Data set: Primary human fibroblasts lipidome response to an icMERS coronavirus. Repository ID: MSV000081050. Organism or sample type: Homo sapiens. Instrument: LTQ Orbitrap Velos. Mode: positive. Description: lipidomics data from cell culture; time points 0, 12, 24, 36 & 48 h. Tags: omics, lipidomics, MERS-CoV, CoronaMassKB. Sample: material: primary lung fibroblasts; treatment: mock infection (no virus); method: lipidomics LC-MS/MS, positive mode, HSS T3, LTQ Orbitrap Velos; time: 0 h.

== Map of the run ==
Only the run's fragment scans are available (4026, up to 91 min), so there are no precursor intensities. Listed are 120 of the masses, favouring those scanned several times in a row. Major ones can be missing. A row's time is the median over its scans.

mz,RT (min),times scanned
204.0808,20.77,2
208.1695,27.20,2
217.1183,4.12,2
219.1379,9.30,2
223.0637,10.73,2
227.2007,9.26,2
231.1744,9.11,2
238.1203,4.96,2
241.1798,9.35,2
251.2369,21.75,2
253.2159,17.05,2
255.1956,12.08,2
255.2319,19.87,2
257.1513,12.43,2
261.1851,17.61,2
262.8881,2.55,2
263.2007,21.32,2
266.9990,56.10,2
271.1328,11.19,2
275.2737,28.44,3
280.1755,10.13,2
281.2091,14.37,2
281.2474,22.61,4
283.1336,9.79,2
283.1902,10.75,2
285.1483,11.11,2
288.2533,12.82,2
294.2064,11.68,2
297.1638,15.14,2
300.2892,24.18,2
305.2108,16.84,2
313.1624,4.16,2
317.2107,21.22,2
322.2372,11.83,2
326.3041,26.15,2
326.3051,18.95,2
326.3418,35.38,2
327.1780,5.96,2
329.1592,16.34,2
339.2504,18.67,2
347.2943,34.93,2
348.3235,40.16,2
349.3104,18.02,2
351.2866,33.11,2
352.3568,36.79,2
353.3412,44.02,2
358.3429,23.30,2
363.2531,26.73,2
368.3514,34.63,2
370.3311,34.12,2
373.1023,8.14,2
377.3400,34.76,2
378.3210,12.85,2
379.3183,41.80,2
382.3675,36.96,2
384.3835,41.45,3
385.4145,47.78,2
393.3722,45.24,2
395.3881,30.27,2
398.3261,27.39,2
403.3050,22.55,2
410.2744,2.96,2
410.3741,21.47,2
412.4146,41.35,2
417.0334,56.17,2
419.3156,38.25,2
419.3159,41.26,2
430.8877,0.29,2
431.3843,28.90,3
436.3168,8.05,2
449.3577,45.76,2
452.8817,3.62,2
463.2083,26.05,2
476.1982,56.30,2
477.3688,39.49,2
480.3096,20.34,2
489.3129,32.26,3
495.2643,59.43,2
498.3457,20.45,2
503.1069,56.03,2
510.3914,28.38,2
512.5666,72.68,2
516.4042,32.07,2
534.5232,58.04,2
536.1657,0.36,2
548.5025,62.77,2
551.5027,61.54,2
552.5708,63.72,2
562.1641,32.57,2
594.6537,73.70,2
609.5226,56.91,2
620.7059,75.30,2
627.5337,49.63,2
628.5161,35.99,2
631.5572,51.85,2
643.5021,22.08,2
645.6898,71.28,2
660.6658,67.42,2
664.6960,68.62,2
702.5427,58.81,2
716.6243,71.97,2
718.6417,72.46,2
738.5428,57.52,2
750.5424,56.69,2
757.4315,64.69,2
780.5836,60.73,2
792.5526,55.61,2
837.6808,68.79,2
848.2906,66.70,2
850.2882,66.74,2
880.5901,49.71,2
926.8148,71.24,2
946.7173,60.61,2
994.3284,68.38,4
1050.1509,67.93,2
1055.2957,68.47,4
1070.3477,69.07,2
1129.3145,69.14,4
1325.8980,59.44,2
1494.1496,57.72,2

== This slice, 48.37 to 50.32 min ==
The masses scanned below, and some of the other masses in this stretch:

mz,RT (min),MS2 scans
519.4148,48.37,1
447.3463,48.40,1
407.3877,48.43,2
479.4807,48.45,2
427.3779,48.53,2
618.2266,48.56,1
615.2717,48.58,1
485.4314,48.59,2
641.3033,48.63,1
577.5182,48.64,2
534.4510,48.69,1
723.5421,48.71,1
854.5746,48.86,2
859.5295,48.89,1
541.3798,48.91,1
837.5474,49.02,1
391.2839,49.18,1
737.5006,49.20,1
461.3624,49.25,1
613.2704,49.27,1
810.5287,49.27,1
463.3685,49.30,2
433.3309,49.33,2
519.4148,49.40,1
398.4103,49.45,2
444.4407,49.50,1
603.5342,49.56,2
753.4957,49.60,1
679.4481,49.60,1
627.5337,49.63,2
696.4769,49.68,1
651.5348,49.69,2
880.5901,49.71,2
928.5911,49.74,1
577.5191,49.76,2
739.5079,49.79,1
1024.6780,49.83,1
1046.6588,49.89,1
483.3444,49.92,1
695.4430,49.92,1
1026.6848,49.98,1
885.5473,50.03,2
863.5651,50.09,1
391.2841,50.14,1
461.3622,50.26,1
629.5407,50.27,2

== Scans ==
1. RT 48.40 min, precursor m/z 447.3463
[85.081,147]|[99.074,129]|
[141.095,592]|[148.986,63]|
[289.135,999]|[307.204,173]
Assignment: Likely formula C28H46O4 ([M+H]+, ion C28H47O4+). Much of the strong signal is not assigned to this ion.

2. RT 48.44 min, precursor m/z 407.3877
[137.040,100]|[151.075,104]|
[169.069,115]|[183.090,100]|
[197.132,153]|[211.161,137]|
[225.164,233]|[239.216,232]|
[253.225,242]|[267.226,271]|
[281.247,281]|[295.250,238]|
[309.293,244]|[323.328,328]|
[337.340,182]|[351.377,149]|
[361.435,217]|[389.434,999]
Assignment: The ion is C27H51O2+. This scan alone may not settle the call. Much of the strong signal is not assigned to this ion.

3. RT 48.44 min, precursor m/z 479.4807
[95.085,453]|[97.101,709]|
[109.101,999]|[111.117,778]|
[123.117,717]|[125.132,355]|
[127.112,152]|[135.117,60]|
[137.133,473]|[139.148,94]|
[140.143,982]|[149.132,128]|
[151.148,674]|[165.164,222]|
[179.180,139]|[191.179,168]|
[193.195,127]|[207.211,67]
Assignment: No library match. Formula: undetermined. Small ions: 165.164 C12H21+, 151.148 C11H19+, 149.132 C11H17+, 140.143 C9H18N+, 139.148 C10H19+, 137.133 C10H17+, 135.117 C10H15+, 127.112 C8H15O+, 125.132 C9H17+, 123.117 C9H15+, 111.117 C8H15+, 109.101 C8H13+, 97.101 C7H13+, 95.085 C7H11+.

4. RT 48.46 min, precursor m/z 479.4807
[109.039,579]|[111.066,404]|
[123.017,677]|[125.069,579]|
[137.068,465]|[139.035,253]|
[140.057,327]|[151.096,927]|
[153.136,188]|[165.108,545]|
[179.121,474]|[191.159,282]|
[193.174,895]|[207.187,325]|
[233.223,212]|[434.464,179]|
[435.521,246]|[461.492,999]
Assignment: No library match. Formula: undetermined. Small ions: 111.066 C4H7N4+, 109.039 C5H5N2O+.

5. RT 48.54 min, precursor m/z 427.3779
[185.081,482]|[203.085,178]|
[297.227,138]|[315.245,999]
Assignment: The ion is C26H51O4+. This scan alone may not settle the call. Much of the strong signal is not assigned to this ion.

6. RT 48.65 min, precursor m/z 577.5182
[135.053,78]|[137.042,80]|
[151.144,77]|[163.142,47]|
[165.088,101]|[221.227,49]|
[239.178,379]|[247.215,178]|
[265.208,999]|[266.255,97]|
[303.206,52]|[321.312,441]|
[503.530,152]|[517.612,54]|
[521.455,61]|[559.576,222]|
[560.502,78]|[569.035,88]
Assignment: The ion is C37H69O4+. This scan alone may not settle the call.

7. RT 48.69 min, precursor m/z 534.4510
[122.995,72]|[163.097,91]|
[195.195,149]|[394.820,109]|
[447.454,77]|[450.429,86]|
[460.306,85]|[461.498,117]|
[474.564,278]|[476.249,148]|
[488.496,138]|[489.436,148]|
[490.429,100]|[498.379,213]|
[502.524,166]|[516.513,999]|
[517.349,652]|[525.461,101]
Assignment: Tentative composition C33H60NO4+. Much of the strong signal is not assigned to this ion.

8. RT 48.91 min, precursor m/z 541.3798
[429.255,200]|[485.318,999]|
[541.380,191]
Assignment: Tentative composition C34H54O3P+.
Fragment ions:
- m/z 429.255 C26H38O3P+
- m/z 485.318 C30H46O3P+ (loss of C4H8)
- m/z 541.380 C34H54O3P+ precursor

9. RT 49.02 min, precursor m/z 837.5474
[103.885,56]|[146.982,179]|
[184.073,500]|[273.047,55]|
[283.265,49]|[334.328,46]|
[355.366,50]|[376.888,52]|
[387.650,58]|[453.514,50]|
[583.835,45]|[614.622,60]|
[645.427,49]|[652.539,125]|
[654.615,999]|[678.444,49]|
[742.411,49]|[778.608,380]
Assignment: Tentative composition C46H79NO10P+. What was isolated is the M+1 isotope of that ion.

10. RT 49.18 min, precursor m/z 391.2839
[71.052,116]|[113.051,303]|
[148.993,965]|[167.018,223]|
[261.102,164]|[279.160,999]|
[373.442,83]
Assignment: Likely formula C24H38O4 ([M+H]+, ion C24H39O4+). Much of the strong signal is not assigned to this ion.

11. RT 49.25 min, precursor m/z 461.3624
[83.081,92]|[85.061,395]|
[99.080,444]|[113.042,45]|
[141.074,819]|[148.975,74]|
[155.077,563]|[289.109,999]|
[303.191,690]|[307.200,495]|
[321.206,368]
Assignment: The ion is C29H49O4+. This scan alone may not settle the call. Much of the strong signal is not assigned to this ion.

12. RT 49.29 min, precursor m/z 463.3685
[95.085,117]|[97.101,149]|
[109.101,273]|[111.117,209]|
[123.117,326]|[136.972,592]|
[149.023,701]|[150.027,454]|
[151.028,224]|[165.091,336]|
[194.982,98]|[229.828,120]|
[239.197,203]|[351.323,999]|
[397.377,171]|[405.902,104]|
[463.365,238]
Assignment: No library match. Formula: undetermined. Small ions: 165.091 C10H13O2+, 123.117 C9H15+, 111.117 C8H15+, 109.101 C8H13+, 97.101 C7H13+, 95.085 C7H11+.

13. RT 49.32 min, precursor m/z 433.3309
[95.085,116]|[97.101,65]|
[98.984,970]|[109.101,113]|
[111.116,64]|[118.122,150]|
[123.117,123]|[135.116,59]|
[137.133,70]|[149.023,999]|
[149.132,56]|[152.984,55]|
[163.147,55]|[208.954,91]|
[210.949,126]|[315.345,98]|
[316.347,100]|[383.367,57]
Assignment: Tentative composition C27H45O4+.
Fragment ions:
- m/z 95.085 C7H11+
- m/z 97.101 C7H13+
- m/z 109.101 C8H13+
- m/z 123.117 C9H15+
- m/z 137.133 C10H17+
- m/z 149.023 C8H5O3+
- m/z 149.132 C11H17+
Possible structures for C27H44O4 [M+H]+ (probability):
- 2-O-decyl 1-O-nonyl benzene-1,2-dicarboxylate, CCCCCCCCCCOC(=O)c1ccccc1C(=O)OCCCCCCCCC: 0.16
- not listed: 0.84

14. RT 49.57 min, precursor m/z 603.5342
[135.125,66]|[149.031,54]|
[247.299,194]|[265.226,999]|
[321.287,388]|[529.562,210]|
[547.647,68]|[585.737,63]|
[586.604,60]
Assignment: Tentative composition C39H71O4+.

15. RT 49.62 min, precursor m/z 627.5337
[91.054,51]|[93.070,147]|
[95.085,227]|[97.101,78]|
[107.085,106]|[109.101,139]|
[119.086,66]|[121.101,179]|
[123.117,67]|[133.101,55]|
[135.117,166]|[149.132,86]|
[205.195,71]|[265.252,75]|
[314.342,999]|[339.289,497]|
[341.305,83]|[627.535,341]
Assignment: Tentative composition C41H71O4+.
Fragment ions:
- m/z 91.054 C7H7+
- m/z 93.070 C7H9+
- m/z 95.085 C7H11+
- m/z 97.101 C7H13+
- m/z 107.085 C8H11+
- m/z 109.101 C8H13+
- m/z 119.086 C9H11+
- m/z 121.101 C9H13+
- m/z 123.117 C9H15+
- m/z 133.101 C10H13+
- m/z 135.117 C10H15+
- m/z 149.132 C11H17+
- m/z 205.195 C15H25+
- m/z 265.252 C18H33O+
- m/z 339.289 C21H39O3+
- m/z 341.305 C21H41O3+
- m/z 627.535 C41H71O4+ precursor

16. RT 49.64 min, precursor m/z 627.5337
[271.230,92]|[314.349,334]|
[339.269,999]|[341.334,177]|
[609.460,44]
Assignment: Tentative composition C41H71O4+.
Fragment ions:
- m/z 339.269 C24H35O+

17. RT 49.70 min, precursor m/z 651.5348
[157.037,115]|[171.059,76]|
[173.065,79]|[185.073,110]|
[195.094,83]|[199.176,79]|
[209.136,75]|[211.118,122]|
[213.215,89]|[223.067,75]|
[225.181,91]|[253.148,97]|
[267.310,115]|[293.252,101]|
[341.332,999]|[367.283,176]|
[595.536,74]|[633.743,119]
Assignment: The ion is C43H71O4+. This scan alone may not settle the call. Much of the strong signal is not assigned to this ion.

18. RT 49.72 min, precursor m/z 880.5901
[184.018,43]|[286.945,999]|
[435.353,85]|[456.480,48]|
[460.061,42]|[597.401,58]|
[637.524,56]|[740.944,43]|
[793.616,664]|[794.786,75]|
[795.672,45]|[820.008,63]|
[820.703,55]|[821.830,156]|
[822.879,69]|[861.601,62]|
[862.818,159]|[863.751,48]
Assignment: Tentative composition C45H87NO13P+.

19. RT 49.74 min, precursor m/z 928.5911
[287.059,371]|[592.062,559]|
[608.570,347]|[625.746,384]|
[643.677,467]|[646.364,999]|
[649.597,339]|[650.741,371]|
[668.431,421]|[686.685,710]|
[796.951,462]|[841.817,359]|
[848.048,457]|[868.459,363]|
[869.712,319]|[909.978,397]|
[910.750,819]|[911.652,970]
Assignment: Tentative composition C49H87NO13P+. Much of the strong signal is not assigned to this ion.

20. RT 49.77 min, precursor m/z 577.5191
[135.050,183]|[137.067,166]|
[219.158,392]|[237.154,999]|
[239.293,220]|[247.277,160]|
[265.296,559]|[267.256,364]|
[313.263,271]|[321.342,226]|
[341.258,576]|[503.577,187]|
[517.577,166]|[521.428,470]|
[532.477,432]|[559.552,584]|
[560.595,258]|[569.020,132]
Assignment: The ion is C37H69O4+. This scan alone may not settle the call.

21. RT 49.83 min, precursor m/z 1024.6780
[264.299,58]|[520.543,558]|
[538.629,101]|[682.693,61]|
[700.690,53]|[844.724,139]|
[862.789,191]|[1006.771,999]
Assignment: Tentative composition C52H98NO18+. This scan alone may not settle the call. Much of the strong signal is not assigned to this ion.

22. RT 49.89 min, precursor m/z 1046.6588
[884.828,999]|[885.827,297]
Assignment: Tentative composition C52H97NNaO18+. This scan alone may not settle the call.

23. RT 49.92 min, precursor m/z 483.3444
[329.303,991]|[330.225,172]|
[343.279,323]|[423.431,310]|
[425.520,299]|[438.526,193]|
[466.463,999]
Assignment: The ion is C29H48NaO4+. This ion alone may not settle the call.

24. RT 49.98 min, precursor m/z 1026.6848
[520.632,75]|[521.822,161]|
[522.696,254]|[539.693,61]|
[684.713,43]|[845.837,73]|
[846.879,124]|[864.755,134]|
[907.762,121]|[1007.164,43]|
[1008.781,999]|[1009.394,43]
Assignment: Tentative composition C52H98NO18+. What was isolated is the M+2 isotope of that ion.

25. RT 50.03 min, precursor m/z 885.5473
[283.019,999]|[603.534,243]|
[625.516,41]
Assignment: Likely formula C45H83O13P ([M+Na]+, ion C45H83NaO13P+). Class: Glycerophospholipids.
Fragment ions:
- m/z 283.019 C6H13NaO9P+
- m/z 603.534 C39H71O4+

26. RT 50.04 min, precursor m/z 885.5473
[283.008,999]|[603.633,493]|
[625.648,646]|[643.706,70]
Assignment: The ion is C45H83NaO13P+. This scan alone may not settle the call.

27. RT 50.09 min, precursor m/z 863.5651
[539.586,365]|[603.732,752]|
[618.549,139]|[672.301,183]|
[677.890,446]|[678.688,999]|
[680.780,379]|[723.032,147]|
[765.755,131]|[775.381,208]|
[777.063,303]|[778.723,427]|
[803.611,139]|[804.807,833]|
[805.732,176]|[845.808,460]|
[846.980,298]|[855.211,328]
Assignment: Elutes with scan 25, and the two masses fit one molecule, C45H83O13P, as [M+Na]+ there and [M+H]+ here. So this ion is probably C45H84O13P+.

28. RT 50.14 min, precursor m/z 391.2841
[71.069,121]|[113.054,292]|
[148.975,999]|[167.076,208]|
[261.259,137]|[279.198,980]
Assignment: Likely formula C24H38O4 ([M+H]+, ion C24H39O4+). Much of the strong signal is not assigned to this ion.

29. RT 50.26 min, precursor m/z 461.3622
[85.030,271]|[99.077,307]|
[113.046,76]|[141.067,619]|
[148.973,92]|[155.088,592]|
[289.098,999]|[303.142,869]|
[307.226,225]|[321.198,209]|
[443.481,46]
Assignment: Tentative composition C29H49O4+. This scan alone may not settle the call. Much of the strong signal is not assigned to this ion.

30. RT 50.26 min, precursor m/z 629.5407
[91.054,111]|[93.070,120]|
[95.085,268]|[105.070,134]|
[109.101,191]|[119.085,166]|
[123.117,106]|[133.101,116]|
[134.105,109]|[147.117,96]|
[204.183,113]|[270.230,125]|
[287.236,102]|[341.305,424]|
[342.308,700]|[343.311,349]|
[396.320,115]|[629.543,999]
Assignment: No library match. Formula: undetermined. Small ions: 147.117 C11H15+, 133.101 C10H13+, 123.117 C9H15+, 119.085 C9H11+, 109.101 C8H13+, 105.070 C8H9+, 95.085 C7H11+, 93.070 C7H9+, 91.054 C7H7+. Often a marker: 91.054 (benzyl or tropylium); isomers are possible.

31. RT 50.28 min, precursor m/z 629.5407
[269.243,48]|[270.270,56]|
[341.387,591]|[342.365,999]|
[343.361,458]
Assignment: Tentative composition C41H71O4+. What was isolated is the M+2 isotope of that ion.

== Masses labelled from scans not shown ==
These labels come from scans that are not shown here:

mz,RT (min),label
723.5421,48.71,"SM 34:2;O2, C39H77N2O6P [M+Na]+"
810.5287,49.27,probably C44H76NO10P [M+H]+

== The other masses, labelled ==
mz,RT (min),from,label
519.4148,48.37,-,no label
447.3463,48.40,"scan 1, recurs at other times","probably C28H46O4 [M+H]+ (the spectrum may be mixed) (perhaps background, or a peak's tail)"
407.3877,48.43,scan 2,probably C27H51O2+ (the spectrum may be mixed)
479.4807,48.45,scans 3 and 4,no label
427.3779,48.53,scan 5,probably C26H51O4+ (the spectrum may be mixed)
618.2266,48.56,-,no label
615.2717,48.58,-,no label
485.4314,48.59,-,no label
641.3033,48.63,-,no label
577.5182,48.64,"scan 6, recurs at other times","probably C37H69O4+ (perhaps background, or a peak's tail)"
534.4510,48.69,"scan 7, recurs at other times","tentatively C33H60NO4+ (the spectrum may be mixed) (perhaps background, or a peak's tail)"
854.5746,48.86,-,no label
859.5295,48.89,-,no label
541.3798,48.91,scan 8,tentatively C34H54O3P+
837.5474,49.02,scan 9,perhaps an isotope peak of C46H79NO10P+
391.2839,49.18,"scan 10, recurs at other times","probably C24H38O4 [M+H]+ (the spectrum may be mixed) (perhaps background, or a peak's tail)"
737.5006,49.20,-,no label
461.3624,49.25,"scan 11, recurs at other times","probably C29H49O4+ (the spectrum may be mixed) (perhaps background, or a peak's tail)"
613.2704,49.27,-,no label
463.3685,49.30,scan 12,no label
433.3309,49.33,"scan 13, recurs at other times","tentatively C27H45O4+ (perhaps background, or a peak's tail)"
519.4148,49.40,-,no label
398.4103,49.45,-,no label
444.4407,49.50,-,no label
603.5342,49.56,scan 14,tentatively C39H71O4+
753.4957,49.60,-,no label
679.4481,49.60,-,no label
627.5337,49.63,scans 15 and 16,tentatively C41H71O4+
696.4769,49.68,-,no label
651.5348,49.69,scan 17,probably C43H71O4+ (the spectrum may be mixed)
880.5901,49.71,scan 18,tentatively C45H87NO13P+
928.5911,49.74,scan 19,tentatively C49H87NO13P+ (the spectrum may be mixed)
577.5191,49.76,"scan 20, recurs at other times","probably C37H69O4+ (perhaps background, or a peak's tail)"
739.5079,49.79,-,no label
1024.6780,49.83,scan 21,tentatively C52H98NO18+ (the spectrum may be mixed)
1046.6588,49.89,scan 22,tentatively C52H97NNaO18+
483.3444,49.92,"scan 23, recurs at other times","probably C29H48NaO4+ (perhaps background, or a peak's tail)"
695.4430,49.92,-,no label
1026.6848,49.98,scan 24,perhaps an isotope peak of C52H98NO18+
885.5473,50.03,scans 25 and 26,probably C45H83O13P [M+Na]+
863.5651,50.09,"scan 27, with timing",probably [M+H]+ of the molecule that gives 885.5473 (C45H83O13P)
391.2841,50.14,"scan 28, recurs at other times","probably C24H38O4 [M+H]+ (the spectrum may be mixed) (perhaps background, or a peak's tail)"
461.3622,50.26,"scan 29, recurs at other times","tentatively C29H49O4+ (the spectrum may be mixed) (perhaps background, or a peak's tail)"
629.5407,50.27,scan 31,perhaps an isotope peak of C41H71O4+

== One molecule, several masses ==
- At 50.03 min, 2 masses probably come from one molecule, C45H83O13P: 885.5473 [M+Na]+ and 863.5651 [M+H]+.